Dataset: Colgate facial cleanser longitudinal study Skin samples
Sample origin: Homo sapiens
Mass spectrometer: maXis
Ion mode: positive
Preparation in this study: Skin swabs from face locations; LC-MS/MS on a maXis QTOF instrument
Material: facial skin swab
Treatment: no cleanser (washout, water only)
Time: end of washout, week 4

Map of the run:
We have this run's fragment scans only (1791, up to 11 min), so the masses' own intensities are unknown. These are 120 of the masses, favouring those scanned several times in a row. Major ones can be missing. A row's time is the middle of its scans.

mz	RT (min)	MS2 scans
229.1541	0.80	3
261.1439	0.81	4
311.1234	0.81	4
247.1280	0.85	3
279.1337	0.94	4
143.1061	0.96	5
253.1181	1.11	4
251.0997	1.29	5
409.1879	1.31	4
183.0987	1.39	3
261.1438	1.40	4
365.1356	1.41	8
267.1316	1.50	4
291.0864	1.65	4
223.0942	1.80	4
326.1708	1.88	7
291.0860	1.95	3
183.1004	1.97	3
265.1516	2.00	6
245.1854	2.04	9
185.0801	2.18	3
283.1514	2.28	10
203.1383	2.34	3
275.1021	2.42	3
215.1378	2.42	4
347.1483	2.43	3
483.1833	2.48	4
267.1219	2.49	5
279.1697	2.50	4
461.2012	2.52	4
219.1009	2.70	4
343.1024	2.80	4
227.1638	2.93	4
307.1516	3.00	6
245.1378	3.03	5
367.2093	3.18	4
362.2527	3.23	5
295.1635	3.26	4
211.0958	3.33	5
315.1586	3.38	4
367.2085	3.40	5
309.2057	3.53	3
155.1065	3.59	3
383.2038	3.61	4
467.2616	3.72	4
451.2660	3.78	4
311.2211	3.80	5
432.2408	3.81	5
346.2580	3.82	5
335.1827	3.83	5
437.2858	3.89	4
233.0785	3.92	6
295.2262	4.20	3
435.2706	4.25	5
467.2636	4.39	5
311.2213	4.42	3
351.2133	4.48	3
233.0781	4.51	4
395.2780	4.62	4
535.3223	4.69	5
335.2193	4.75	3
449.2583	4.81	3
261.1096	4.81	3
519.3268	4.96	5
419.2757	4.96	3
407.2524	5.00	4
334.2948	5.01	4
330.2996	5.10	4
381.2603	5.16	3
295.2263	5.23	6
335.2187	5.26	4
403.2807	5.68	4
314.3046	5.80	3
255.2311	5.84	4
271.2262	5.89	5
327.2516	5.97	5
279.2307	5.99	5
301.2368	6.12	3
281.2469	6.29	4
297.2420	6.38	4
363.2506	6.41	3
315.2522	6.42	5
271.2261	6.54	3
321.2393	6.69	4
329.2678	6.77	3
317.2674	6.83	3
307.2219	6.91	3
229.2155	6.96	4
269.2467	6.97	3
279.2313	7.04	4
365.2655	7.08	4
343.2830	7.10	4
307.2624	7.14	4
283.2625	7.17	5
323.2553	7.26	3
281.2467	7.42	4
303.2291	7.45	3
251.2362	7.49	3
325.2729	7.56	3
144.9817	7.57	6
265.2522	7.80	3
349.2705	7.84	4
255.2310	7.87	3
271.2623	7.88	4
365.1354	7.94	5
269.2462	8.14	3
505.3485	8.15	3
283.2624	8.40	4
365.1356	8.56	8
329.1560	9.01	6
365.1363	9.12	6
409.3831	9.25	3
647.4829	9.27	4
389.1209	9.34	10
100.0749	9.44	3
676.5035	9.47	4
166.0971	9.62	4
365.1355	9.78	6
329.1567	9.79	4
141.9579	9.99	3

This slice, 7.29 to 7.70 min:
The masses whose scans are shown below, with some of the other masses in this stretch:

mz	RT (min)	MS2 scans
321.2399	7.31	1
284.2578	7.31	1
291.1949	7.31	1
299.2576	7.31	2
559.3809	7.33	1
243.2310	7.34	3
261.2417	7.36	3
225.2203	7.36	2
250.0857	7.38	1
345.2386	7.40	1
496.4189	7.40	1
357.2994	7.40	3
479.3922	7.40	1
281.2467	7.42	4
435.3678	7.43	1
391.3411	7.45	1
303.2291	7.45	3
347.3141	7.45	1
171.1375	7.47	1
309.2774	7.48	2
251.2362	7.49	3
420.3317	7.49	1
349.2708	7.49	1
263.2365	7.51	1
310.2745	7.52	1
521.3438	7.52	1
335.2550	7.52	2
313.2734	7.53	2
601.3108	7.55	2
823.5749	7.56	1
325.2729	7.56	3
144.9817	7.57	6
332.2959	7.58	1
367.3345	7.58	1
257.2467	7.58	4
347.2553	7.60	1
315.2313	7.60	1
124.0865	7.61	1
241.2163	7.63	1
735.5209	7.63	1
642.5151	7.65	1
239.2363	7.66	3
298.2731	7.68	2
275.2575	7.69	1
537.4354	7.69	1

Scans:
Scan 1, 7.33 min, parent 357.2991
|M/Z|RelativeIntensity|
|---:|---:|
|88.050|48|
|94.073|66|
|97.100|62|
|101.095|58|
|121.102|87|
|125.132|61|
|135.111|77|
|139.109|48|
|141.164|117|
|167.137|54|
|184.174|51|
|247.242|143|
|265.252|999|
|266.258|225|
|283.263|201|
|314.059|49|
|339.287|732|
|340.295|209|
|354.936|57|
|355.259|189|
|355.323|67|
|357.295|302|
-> C21H41O4+; most likely C21H40O4 as [M+H]+. No structure assigned. Estimated probability 0.92.
Assigned peaks:
101.095: C6H13O+
125.132: C9H17+
141.164: C10H21+
247.242: C18H31+
265.252: C18H33O+
283.263: C18H35O2+
339.287: C21H39O3+

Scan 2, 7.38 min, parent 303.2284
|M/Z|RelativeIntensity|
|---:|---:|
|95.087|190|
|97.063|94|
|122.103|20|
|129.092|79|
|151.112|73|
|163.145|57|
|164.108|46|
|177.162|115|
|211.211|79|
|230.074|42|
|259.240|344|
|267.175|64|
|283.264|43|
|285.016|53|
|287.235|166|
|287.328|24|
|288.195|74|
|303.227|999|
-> Ion formula C18H32NaO2+; adduct and structure open. This ion alone may not settle the call. Estimated probability 0.98.
Assigned peaks:
97.063: C4H10NaO+
129.092: C7H13O2+
151.112: C10H15O+
303.227: C18H32NaO2+ (precursor)

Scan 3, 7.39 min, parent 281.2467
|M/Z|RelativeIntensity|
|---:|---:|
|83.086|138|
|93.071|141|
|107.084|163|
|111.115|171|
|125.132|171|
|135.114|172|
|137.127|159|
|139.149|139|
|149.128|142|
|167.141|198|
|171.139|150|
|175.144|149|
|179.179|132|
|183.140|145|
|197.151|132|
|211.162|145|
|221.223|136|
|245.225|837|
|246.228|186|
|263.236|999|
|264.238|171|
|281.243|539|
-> Ranked ion formulas (unconfirmed): C18H33O2+, score 0.93. If C18H33O2+: fragment formulas: 263.236 C18H31O+, 245.225 C18H29+, 179.179 C13H23+, 171.139 C10H19O2+, 139.149 C10H19+, 125.132 C9H17+, 107.084 C8H11+, 93.071 C7H9+, 83.086 C6H11+. Neutral losses: H2O to 263.236, 2 H2O to 245.225.

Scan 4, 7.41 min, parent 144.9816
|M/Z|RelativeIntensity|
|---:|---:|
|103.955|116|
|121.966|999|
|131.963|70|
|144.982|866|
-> Reads as inorganic or metal-containing ion. Estimated probability 0.80.

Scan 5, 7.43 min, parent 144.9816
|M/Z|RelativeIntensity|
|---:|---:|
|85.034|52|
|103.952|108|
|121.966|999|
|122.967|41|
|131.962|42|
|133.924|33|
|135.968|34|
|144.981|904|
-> Reads as inorganic or metal-containing ion. Estimated probability 0.80.

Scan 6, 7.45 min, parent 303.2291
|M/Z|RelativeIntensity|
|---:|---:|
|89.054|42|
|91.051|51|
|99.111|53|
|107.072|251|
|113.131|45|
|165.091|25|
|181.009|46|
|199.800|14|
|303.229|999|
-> Ion formula C18H32NaO2+; adduct and structure open. This ion alone may not settle the call.

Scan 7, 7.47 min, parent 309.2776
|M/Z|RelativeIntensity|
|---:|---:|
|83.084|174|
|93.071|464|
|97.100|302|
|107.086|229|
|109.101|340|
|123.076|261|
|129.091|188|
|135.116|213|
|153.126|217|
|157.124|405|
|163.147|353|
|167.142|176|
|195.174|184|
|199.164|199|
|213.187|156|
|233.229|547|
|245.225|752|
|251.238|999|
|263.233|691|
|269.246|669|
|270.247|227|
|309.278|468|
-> Best ion formula, uncertain: C20H37O2+. Estimated probability 0.60.
Assigned peaks:
83.084: C6H11+
93.071: C7H9+
97.100: C7H13+
107.086: C8H11+
109.101: C8H13+
129.091: C7H13O2+
135.116: C10H15+
163.147: C12H19+
167.142: C11H19O+
195.174: C13H23O+
245.225: C18H29+
251.238: C17H31O+
269.246: C17H33O2+
309.278: C20H37O2+ (precursor)

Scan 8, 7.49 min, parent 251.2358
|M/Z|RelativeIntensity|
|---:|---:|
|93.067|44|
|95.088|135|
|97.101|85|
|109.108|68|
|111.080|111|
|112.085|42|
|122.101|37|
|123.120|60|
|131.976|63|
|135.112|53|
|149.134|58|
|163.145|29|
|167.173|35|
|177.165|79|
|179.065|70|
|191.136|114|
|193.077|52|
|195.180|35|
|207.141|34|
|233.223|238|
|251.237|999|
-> Ion formula C17H31O+; adduct and structure open.

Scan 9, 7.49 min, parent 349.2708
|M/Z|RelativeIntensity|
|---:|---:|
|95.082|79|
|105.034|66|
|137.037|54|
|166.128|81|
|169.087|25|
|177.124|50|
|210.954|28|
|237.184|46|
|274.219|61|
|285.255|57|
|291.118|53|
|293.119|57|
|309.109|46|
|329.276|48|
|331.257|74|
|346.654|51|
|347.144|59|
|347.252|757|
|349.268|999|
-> Best ion formula, uncertain: C20H38NaO3+. This ion alone may not settle the call.

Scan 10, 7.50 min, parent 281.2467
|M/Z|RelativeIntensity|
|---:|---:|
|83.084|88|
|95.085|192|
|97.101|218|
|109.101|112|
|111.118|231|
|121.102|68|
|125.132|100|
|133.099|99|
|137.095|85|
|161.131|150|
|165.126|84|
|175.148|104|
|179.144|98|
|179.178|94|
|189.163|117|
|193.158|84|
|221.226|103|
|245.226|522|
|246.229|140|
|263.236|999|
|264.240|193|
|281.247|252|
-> C18H33O2+; most likely C18H32O2 as [M+H]+. No structure assigned. Estimated probability 0.83.
Assigned peaks:
95.085: C7H11+
97.101: C7H13+
109.101: C8H13+
111.118: C8H15+
121.102: C9H13+
125.132: C9H17+
137.095: C9H13O+
165.126: C11H17O+
179.144: C12H19O+
179.178: C13H23+
193.158: C13H21O+
221.226: C16H29+
245.226: C18H29+
263.236: C18H31O+
281.247: C18H33O2+ (precursor)

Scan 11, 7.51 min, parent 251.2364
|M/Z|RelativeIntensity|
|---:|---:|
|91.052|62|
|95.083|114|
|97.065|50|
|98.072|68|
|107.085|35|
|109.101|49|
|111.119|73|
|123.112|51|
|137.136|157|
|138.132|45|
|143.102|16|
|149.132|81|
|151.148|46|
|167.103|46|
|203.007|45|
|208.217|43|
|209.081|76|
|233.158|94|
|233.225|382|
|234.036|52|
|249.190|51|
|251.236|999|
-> C17H31O+; most likely C17H30O as [M+H]+. No structure assigned.

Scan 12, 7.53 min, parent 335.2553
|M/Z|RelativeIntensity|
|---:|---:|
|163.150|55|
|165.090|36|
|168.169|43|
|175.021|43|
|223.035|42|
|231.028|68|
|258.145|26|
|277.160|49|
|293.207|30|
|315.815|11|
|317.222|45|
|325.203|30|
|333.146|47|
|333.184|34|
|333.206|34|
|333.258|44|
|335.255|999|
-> Best ion formula, uncertain: C21H35O3+. A better scan would help confirm this.

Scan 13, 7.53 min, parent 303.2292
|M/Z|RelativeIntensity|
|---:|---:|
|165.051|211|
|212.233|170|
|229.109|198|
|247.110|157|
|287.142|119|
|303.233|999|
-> Appears at about the same time as scan 10, and together they fit one molecule, C18H32O2, as [M+H]+ there and [M+Na]+ here. Going by this scan only: Best ion formula, uncertain: C20H31O2+. A better scan would help confirm this.

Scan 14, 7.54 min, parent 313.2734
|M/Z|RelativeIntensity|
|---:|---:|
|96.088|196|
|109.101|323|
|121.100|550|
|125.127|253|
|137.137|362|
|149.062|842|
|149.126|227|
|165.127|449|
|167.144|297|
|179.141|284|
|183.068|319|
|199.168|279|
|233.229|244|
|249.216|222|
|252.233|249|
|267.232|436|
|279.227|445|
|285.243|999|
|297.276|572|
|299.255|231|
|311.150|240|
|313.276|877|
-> Best ion formula, uncertain: C19H37O3+.

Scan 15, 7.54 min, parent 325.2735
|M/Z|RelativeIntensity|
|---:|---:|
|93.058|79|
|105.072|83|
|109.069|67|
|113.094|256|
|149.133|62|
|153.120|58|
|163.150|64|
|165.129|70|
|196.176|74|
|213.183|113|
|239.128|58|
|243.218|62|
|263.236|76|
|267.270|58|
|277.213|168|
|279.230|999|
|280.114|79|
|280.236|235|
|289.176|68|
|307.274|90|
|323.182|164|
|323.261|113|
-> Best ion formula, uncertain: C20H37O3+. Estimated probability 0.62.
Assigned peaks:
149.133: C11H17+
213.183: C13H25O2+
263.236: C18H31O+
267.270: C18H35O+
279.230: C18H31O2+

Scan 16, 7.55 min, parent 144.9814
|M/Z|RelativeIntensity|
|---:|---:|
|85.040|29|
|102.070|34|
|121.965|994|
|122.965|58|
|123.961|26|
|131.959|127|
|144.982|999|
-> Reads as inorganic or metal-containing ion. Estimated probability 0.80.

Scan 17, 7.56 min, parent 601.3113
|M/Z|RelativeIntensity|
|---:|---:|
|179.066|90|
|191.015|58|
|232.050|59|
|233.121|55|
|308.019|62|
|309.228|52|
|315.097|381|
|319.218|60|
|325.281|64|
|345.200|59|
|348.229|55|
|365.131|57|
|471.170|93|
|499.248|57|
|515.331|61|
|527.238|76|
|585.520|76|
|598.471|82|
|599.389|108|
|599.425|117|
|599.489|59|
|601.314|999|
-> C28H51NaO10P+; most likely C28H51O10P as [M+Na]+. No structure assigned. A better scan would help confirm this. Estimated probability 0.79.
Assigned peaks:
179.066: C8H12NaO3+
191.015: C4H8NaO7+
309.228: C15H33O6+
365.131: C13H27NaO8P+
527.238: C24H41NaO9P+
601.314: C28H51NaO10P+ (precursor)

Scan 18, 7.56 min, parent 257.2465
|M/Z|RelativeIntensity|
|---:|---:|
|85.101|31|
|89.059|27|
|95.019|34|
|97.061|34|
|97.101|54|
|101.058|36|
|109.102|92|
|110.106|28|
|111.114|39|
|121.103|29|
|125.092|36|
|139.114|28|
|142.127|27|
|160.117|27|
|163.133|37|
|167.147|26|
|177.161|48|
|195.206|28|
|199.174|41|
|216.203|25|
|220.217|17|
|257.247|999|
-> Ion formula C16H33O2+; adduct and structure open.

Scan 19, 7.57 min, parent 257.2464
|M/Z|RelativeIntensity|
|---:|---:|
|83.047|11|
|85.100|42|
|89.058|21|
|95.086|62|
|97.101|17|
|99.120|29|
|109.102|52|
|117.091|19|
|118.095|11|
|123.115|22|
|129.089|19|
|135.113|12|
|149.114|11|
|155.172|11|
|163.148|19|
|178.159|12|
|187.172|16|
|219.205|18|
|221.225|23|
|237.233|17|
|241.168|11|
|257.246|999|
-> Ion formula C16H33O2+; adduct and structure open.

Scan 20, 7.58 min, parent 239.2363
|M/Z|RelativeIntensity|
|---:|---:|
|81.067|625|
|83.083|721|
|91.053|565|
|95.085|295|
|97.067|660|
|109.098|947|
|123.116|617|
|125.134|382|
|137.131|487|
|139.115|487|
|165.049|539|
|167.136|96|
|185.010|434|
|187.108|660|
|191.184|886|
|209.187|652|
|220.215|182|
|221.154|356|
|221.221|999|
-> Best ion formula, uncertain: C16H31O+. Possibly formed in the source. Some main peaks are unassigned, so the spectrum may be mixed.

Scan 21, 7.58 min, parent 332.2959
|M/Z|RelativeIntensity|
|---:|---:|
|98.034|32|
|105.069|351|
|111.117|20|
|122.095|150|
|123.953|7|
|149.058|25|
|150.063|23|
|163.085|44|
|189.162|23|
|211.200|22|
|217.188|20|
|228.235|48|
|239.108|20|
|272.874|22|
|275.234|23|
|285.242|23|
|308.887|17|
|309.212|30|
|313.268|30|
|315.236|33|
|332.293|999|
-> Ion formula C22H38NO+; adduct and structure open. Estimated probability 0.91.
Assigned peaks:
105.069: C8H9+
111.117: C8H15+
189.162: C14H21+
275.234: C19H31O+
332.293: C22H38NO+ (precursor)

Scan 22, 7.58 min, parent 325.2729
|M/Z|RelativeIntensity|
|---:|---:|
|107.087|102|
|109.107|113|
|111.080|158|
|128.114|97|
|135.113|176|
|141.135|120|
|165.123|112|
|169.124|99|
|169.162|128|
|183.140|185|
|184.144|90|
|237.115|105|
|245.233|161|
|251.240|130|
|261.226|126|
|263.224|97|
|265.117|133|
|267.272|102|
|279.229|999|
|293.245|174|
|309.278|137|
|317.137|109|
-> Best ion formula, uncertain: C20H37O3+.

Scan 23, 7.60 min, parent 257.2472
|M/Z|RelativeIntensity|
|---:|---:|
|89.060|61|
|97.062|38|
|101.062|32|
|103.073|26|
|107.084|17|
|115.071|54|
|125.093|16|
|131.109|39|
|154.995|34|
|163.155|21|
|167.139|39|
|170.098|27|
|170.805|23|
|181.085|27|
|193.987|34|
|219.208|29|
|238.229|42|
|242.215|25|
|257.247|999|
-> C16H33O2+; most likely C16H32O2 as [M+H]+. No structure assigned.

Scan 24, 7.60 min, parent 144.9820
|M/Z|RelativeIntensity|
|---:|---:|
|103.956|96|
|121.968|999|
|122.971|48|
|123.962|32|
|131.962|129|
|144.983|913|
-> Best ion formula, uncertain: C2H7ClO3P+. A better scan would help confirm this. Some main peaks are unassigned, so the spectrum may be mixed.

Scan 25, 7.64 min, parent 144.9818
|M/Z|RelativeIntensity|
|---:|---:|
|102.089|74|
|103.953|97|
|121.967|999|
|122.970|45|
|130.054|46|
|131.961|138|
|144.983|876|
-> Reads as inorganic or metal-containing ion. Estimated probability 0.80.

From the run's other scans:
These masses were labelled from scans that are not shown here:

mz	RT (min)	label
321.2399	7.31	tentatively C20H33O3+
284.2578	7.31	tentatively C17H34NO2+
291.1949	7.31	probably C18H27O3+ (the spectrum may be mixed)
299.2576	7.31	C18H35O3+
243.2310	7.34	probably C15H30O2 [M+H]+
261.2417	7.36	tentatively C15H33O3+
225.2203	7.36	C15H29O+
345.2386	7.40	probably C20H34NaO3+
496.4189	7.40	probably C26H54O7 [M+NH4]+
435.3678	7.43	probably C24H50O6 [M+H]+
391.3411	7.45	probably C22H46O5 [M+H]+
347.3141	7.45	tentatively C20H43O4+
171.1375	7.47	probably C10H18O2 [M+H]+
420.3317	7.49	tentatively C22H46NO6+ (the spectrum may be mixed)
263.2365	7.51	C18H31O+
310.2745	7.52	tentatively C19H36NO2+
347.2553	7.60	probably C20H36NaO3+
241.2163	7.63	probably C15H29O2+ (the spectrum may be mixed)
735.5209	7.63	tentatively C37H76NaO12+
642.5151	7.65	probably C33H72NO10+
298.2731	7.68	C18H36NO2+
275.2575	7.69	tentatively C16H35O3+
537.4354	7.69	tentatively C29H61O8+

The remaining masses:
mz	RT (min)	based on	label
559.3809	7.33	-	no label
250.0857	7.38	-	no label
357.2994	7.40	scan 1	probably C21H40O4 [M+H]+
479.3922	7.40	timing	probably [M+H]+ of the molecule that gives 496.4189 (C26H54O7)
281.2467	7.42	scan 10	probably C18H32O2 [M+H]+
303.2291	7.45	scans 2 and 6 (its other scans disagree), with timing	probably [M+Na]+ of the molecule that gives 281.2467 (C18H32O2)
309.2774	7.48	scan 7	tentatively C20H37O2+
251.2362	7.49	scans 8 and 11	probably C17H30O [M+H]+
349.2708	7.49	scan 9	tentatively C20H38NaO3+
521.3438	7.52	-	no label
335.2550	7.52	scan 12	tentatively C21H35O3+
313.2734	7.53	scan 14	tentatively C19H37O3+
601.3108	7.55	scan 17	probably C28H51O10P [M+Na]+
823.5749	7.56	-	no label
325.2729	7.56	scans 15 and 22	tentatively C20H37O3+
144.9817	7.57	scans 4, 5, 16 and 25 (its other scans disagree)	probably an inorganic or metal-containing ion
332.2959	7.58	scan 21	C22H38NO+
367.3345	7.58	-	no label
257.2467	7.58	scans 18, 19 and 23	probably C16H32O2 [M+H]+
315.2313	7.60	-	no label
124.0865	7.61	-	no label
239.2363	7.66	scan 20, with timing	probably [M+H-H2O]+ of the molecule that gives 257.2467 (C16H32O2)

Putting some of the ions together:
- At 7.40 min, 2 masses probably come from one molecule, C26H54O7: 496.4189 [M+NH4]+ and 479.3922 [M+H]+.
- At 7.42 min, 2 masses probably come from one molecule, C18H32O2: 281.2467 [M+H]+ and 303.2291 [M+Na]+.
- At 7.58 min, 2 masses probably come from one molecule, C16H32O2: 257.2467 [M+H]+ and 239.2363 [M+H-H2O]+.